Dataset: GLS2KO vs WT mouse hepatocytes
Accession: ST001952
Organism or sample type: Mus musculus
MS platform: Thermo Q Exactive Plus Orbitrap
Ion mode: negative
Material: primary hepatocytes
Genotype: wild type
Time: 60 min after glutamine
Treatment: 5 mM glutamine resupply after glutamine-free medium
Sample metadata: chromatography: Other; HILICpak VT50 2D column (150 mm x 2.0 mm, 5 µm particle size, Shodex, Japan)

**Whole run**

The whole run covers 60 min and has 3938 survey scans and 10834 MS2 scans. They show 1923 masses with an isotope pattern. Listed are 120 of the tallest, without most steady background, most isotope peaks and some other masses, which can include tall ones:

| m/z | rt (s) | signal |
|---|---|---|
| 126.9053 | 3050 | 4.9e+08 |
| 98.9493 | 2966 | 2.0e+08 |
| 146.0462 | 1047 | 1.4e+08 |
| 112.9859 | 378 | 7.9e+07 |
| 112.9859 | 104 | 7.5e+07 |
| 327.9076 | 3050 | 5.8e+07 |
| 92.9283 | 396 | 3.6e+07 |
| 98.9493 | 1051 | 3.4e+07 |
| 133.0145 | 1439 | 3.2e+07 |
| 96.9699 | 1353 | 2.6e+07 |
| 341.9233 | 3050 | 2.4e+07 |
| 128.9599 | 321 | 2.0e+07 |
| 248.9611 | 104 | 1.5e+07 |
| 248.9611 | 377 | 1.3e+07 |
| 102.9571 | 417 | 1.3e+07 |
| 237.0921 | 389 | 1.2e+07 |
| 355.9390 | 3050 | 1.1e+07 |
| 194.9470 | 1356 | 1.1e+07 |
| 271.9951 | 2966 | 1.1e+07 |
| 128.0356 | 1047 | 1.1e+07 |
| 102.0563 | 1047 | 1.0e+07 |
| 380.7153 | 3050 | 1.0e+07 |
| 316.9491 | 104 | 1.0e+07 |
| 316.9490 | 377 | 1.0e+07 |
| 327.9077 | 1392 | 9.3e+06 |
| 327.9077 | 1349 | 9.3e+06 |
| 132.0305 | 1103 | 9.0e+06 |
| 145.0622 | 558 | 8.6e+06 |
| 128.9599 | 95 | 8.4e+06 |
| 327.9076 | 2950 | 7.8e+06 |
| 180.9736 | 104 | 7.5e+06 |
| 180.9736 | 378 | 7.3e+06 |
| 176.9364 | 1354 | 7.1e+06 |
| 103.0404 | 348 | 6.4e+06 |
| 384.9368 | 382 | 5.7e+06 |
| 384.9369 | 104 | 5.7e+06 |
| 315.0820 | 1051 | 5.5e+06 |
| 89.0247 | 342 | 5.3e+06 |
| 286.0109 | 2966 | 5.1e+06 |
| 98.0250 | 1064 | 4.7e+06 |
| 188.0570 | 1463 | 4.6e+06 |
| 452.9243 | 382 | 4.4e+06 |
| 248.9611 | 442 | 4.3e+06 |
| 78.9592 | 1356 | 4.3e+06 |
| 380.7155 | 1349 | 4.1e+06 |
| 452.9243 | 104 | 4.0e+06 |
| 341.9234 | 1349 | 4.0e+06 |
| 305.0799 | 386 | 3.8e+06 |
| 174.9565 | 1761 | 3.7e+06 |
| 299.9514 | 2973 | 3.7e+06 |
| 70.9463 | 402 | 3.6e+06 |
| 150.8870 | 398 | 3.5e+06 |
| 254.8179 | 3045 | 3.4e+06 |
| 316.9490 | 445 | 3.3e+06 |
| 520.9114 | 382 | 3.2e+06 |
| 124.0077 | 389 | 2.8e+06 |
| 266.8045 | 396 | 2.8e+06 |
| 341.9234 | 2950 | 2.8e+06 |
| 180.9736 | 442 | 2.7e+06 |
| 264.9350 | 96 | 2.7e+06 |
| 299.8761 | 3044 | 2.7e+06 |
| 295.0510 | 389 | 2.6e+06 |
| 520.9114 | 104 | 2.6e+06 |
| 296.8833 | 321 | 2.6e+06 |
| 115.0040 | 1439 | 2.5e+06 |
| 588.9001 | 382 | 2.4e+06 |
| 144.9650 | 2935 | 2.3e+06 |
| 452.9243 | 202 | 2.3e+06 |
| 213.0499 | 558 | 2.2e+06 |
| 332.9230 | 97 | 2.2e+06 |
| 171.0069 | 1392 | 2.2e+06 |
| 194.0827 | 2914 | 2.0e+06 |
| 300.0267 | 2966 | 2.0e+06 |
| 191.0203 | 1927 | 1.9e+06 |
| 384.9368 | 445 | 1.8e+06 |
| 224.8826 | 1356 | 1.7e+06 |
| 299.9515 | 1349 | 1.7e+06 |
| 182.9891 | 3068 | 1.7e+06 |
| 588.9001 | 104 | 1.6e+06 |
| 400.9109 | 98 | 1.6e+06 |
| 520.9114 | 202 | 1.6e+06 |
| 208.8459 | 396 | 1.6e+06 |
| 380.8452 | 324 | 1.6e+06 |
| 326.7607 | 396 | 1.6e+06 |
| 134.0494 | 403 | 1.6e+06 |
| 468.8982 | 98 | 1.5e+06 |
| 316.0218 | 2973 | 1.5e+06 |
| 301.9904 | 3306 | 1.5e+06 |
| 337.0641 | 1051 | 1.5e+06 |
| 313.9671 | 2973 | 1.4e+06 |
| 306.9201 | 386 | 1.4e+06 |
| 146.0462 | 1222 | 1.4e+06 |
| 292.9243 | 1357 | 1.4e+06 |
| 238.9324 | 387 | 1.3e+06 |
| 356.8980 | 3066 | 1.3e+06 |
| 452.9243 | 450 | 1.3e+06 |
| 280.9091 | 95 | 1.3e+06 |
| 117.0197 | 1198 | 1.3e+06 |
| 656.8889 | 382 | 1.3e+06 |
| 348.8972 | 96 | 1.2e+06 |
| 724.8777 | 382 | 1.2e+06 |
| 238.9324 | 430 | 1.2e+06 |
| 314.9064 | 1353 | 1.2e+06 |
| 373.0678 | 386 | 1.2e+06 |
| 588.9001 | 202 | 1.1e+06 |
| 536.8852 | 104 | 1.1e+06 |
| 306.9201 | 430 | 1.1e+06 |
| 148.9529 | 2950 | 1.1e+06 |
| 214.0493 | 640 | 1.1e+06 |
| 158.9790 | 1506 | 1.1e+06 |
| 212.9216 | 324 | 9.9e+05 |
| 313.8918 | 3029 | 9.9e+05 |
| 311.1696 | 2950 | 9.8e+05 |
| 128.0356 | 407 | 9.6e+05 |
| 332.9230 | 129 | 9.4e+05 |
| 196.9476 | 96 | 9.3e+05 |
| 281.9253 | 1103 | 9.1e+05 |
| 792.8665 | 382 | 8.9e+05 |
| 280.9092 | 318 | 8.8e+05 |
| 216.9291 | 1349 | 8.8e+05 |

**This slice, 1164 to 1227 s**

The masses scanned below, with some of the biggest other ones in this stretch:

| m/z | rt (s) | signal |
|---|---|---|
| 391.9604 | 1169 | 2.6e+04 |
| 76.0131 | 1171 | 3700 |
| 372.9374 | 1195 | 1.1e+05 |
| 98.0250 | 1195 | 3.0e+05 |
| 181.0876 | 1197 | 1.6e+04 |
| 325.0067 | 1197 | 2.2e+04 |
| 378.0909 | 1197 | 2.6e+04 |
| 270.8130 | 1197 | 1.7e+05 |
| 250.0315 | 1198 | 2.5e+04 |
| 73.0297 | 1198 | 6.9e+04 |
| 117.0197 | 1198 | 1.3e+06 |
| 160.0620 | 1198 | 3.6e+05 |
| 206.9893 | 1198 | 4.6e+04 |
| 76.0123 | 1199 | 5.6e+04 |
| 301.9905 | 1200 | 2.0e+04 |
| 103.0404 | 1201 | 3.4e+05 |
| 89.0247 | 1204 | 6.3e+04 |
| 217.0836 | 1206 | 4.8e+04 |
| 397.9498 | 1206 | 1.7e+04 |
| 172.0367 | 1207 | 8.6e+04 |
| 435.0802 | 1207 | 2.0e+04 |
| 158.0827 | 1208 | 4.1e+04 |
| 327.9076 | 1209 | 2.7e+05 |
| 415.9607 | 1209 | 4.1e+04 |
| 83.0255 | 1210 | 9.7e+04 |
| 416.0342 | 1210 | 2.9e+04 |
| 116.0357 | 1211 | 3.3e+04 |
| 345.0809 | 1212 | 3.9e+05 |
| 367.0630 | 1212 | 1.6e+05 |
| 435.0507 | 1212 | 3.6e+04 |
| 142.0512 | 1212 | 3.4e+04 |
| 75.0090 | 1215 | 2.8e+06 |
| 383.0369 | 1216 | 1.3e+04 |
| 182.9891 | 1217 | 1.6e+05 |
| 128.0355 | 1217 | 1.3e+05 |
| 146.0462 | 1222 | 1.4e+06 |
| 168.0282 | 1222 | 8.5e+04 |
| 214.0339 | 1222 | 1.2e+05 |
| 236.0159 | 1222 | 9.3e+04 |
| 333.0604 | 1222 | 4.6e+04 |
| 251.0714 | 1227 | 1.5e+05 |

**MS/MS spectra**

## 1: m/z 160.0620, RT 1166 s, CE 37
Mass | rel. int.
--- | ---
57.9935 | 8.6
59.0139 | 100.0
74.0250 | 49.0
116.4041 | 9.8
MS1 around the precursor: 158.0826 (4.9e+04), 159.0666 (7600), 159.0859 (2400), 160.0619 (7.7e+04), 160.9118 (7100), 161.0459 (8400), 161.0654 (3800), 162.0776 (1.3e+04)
The ion is C6H10NO4-.
Peak assignments:
- 57.9935 CNO2- loss of C5H10O2
- 59.0139 C2H3O2- loss of C4H7NO2
- 74.0250 C2H4NO2- loss of C4H6O2

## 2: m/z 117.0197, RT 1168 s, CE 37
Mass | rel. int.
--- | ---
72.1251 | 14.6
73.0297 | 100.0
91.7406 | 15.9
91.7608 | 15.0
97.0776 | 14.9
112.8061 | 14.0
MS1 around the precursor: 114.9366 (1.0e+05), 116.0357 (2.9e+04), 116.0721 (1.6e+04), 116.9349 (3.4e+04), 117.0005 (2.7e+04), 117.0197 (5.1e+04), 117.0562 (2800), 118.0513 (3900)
The ion is C4H5O4-. A better scan would help confirm this. The spectrum may be mixed.
Peak assignments:
- 73.0297 C3H5O2- loss of CO2

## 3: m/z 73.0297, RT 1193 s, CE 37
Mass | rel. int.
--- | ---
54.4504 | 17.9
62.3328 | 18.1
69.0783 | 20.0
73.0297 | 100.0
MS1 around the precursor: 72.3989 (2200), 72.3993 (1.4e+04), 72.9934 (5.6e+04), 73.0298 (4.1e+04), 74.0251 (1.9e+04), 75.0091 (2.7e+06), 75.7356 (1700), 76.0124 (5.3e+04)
The ion is C3H5O2-. May be an in-source fragment. The spectrum may be mixed.

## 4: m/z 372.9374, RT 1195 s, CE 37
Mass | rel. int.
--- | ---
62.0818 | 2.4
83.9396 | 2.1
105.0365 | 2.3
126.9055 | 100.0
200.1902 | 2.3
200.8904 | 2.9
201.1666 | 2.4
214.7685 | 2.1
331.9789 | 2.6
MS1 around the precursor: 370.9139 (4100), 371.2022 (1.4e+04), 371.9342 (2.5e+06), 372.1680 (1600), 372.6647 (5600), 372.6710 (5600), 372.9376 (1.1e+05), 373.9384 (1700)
Likely inorganic or metal-containing ion.

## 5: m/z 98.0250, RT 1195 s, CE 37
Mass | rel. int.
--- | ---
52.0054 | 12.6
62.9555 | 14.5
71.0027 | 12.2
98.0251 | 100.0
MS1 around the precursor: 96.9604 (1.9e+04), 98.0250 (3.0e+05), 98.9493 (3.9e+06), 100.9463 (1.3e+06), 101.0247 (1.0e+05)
The ion is C4H4NO2-.

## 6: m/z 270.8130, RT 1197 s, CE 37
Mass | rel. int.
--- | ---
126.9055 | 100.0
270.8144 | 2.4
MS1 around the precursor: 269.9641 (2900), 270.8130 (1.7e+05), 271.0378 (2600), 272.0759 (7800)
Likely inorganic or metal-containing ion.

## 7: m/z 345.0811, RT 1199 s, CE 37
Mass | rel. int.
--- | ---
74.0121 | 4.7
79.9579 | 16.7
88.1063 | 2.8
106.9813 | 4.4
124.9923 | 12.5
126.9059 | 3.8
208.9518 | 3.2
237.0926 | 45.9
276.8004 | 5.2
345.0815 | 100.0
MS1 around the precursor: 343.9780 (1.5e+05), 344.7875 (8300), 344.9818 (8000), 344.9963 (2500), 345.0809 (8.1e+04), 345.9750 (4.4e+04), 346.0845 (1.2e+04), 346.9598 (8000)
Tentatively O=S(=O)(O)CCOS(=O)(=O)CCN1CCN(CCO)CC1 or a related isomer (C10H22N2O7S2, [M-H]-).
Peak assignments:
- 106.9813 C2H3O3S-
- 124.9923 C2H5O4S-
- 237.0926 C8H17N2O4S- loss of C2H4O3S
- 345.0815 precursor
Chance of each structure for C10H22N2O7S2 [M-H]-:
- O=S(=O)(O)CCOS(=O)(=O)CCN1CCN(CCO)CC1 0.40
- none of these 0.60

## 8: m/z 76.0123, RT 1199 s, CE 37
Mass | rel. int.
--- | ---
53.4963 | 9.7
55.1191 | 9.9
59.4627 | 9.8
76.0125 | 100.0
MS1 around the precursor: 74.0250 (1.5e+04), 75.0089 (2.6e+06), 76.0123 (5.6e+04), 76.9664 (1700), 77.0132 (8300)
The ion is C2H3O3-. What was isolated is the M+1 isotope of that ion.

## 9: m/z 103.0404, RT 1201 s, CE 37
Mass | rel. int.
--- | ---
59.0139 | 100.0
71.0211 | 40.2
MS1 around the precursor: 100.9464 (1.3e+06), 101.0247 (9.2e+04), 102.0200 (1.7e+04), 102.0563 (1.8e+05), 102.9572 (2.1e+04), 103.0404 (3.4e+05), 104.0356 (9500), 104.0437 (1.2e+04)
The ion is C4H7O3-.
Peak assignments:
- 59.0139 C2H3O2- loss of C2H4O

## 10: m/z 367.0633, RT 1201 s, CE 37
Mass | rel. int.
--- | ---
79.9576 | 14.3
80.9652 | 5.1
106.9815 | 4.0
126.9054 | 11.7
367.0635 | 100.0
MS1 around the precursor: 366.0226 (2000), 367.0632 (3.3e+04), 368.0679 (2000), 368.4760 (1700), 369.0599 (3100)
Appears at about the same time as scan 7, and together they fit one molecule, C10H22N2O7S2, as [M-H]- there and [M+Na-2H]- here. So this ion is probably C10H20N2NaO7S2-.
Peak assignments:
- 80.9652 HO3S-
- 106.9815 C2H3O3S-
- 367.0635 precursor

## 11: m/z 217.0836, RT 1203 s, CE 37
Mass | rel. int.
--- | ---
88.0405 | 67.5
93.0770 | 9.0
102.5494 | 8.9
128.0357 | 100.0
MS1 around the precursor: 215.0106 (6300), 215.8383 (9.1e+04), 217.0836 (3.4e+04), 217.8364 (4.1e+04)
The ion is C8H13N2O5-. Likely class: Carboxylic acids and derivatives.
Peak assignments:
- 88.0405 C3H6NO2- loss of C5H7NO3
- 128.0357 C5H6NO3- loss of C3H7NO2

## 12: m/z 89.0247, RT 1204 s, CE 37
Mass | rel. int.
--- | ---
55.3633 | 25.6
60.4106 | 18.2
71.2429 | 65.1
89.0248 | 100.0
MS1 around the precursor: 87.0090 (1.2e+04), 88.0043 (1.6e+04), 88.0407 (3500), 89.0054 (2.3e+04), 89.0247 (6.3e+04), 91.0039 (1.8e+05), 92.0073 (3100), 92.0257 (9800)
The ion is C3H5O3-. A better scan would help confirm this. Much of the strong signal is not assigned to this ion.

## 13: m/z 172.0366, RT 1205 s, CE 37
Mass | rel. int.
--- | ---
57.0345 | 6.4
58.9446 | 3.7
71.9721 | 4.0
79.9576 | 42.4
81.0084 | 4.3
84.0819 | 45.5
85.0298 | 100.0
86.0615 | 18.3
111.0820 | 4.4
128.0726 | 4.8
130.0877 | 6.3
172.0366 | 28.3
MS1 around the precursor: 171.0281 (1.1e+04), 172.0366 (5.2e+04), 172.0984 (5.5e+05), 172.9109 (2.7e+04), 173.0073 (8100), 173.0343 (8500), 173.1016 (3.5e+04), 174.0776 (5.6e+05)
Unassigned. The spectrum may be mixed.

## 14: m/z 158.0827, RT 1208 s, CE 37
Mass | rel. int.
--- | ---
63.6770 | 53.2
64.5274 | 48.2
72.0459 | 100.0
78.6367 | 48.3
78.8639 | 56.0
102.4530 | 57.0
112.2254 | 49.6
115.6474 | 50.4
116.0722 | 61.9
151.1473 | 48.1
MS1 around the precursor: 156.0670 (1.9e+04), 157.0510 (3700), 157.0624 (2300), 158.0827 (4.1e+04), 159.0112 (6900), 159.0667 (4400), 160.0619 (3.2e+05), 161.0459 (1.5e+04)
Likely formula C7H13NO3 ([M-H]-, ion C7H12NO3-). Much of the strong signal is not assigned to this ion.

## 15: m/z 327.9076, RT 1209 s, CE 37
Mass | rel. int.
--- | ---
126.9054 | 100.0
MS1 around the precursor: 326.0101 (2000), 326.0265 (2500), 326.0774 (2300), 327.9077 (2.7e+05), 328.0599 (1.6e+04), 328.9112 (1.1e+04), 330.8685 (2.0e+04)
Likely inorganic or metal-containing ion.

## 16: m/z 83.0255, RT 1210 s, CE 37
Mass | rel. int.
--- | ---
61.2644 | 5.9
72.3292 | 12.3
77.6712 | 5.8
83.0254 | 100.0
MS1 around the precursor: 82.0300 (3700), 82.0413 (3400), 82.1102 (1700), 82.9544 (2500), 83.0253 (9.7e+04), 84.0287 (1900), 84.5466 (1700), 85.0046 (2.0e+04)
Best ion formula, uncertain: C3H3N2O-. A better scan would help confirm this.

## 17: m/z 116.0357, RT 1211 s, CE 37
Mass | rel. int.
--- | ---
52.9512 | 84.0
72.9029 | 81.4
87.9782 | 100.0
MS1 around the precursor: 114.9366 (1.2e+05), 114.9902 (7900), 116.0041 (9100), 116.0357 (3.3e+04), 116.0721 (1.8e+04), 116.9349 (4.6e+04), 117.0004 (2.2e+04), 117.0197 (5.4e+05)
The ion is C4H6NO3-. Much of the strong signal is not assigned to this ion.

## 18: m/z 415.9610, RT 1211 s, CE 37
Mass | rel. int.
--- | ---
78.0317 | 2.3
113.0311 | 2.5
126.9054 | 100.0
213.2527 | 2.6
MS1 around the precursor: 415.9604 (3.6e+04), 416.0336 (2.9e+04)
Likely inorganic or metal-containing ion.

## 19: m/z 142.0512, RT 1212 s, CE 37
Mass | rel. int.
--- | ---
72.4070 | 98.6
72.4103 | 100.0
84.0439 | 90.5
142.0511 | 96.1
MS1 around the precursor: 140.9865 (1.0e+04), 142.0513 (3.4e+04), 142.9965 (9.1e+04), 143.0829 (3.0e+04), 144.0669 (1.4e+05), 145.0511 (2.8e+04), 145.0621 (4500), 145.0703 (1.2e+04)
Best ion formula, uncertain: C6H8NO3-. Another ion of the same compound would help confirm this. Much of the strong signal is not assigned to this ion.

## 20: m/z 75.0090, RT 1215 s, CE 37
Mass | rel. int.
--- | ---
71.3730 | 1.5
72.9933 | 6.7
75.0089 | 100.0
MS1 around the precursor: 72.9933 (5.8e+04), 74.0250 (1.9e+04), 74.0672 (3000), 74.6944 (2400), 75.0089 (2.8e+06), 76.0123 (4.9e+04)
The ion is C2H3O3-. May be an in-source fragment.

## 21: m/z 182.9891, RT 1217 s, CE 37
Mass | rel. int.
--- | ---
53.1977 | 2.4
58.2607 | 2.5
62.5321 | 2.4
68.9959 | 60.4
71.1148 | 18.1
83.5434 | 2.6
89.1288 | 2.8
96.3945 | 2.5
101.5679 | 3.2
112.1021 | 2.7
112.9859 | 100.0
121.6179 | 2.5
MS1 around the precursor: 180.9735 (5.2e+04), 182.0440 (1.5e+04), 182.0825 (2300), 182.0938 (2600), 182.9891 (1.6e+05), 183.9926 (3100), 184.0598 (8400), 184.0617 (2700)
The ion is C3HF6O2-.
Peak assignments:
- 68.9959 CF3- loss of C2HF3O2
- 112.9859 C2F3O2- loss of CHF3

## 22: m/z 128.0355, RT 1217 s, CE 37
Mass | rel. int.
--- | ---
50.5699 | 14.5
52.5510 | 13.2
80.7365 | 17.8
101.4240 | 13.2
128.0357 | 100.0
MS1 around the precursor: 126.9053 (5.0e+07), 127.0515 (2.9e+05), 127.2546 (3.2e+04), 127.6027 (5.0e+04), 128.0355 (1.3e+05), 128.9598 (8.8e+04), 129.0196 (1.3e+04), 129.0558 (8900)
The ion is C5H6NO3-. A better scan would help confirm this.

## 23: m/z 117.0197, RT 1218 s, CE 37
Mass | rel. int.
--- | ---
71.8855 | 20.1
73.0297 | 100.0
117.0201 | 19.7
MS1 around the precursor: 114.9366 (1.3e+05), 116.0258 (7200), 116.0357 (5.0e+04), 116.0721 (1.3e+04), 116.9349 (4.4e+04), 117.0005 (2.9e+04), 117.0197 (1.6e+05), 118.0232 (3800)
The ion is C4H5O4-. A better scan would help confirm this.
Peak assignments:
- 73.0297 C3H5O2- loss of CO2
- 117.0201 precursor

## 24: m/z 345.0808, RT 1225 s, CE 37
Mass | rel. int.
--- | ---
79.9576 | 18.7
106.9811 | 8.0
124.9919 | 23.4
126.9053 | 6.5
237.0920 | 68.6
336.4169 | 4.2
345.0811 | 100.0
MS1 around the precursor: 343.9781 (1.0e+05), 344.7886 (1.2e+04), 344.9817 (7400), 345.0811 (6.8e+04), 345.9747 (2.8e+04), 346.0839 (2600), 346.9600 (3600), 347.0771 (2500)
Tentatively O=S(=O)(O)CCOS(=O)(=O)CCN1CCN(CCO)CC1 or a related isomer (C10H22N2O7S2, [M-H]-).
Peak assignments:
- 106.9811 C2H3O3S-
- 124.9919 C2H5O4S-
- 237.0920 C8H17N2O4S- loss of C2H4O3S
- 345.0811 precursor
Chance of each structure for C10H22N2O7S2 [M-H]-:
- O=S(=O)(O)CCOS(=O)(=O)CCN1CCN(CCO)CC1 0.40
- none of these 0.60

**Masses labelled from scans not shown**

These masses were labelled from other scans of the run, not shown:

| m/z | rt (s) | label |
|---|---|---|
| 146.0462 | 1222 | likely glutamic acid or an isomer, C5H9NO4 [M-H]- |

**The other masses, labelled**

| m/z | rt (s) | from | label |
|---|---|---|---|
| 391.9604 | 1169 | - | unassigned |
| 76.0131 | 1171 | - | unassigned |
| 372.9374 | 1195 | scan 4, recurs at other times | probably an inorganic or metal-containing ion (perhaps background, or a peak's tail) |
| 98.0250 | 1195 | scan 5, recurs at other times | probably C4H4NO2- (perhaps background, or a peak's tail) |
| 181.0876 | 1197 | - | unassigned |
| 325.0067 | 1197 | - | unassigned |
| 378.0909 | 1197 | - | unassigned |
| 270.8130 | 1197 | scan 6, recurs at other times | probably an inorganic or metal-containing ion (perhaps background, or a peak's tail) |
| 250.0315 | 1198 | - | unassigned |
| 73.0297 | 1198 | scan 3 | probably C3H5O2- (the spectrum may be mixed) |
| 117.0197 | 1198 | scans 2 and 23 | probably C4H5O4- (the spectrum may be mixed) |
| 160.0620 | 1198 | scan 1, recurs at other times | C6H10NO4- (perhaps background, or a peak's tail) |
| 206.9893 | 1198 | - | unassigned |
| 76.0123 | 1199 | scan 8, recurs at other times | perhaps an isotope peak of C2H3O3- (perhaps background, or a peak's tail) |
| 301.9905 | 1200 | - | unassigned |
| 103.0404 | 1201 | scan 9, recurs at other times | C4H7O3- (perhaps background, or a peak's tail) |
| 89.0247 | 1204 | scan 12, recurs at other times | probably C3H5O3- (the spectrum may be mixed) (perhaps background, or a peak's tail) |
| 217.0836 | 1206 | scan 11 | C8H13N2O5- |
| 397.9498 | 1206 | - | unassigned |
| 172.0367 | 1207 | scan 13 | unassigned |
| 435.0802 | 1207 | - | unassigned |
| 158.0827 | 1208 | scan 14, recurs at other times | probably C7H13NO3 [M-H]- (the spectrum may be mixed) (perhaps background, or a peak's tail) |
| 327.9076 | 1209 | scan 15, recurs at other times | probably an inorganic or metal-containing ion (perhaps background, or a peak's tail) |
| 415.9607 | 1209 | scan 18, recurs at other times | probably an inorganic or metal-containing ion (perhaps background, or a peak's tail) |
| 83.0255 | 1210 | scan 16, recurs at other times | tentatively C3H3N2O- (perhaps background, or a peak's tail) |
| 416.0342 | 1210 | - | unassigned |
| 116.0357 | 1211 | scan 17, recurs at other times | probably C4H6NO3- (the spectrum may be mixed) (perhaps background, or a peak's tail) |
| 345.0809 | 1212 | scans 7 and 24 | tentatively O=S(=O)(O)CCOS(=O)(=O)CCN1CCN(CCO)CC1 or an isomer, C10H22N2O7S2 [M-H]-, usually a lab contaminant |
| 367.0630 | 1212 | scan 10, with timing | probably [M+Na-2H]- of the molecule that gives 345.0809 (tentatively O=S(=O)(O)CCOS(=O)(=O)CCN1CCN(CCO)CC1 or an isomer), usually a lab contaminant |
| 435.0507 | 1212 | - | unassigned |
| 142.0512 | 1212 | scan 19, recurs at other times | tentatively C6H8NO3- (the spectrum may be mixed) (perhaps background, or a peak's tail) |
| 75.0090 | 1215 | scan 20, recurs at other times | probably C2H3O3- (perhaps background, or a peak's tail) |
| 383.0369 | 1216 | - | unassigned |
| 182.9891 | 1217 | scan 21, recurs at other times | C3HF6O2- (perhaps background, or a peak's tail) |
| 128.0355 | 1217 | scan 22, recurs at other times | probably C5H6NO3- (perhaps background, or a peak's tail) |
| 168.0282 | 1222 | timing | probably [M+Na-2H]- of the molecule that gives 146.0462 (likely glutamic acid or an isomer) |
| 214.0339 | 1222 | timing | probably [M-H+HCOONa]- of the molecule that gives 146.0462 (likely glutamic acid or an isomer) |
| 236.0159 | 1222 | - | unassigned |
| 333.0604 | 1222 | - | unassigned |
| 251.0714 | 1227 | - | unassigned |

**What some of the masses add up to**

- At 1212 s, 2 masses probably come from one molecule, tentatively O=S(=O)(O)CCOS(=O)(=O)CCN1CCN(CCO)CC1 or an isomer (C10H22N2O7S2), usually a lab contaminant: 345.0809 [M-H]- and 367.0630 [M+Na-2H]-.
- At 1222 s, 3 masses probably come from one molecule, likely glutamic acid or an isomer (C5H9NO4): 146.0462 [M-H]-, 168.0282 [M+Na-2H]- and 214.0339 [M-H+HCOONa]-.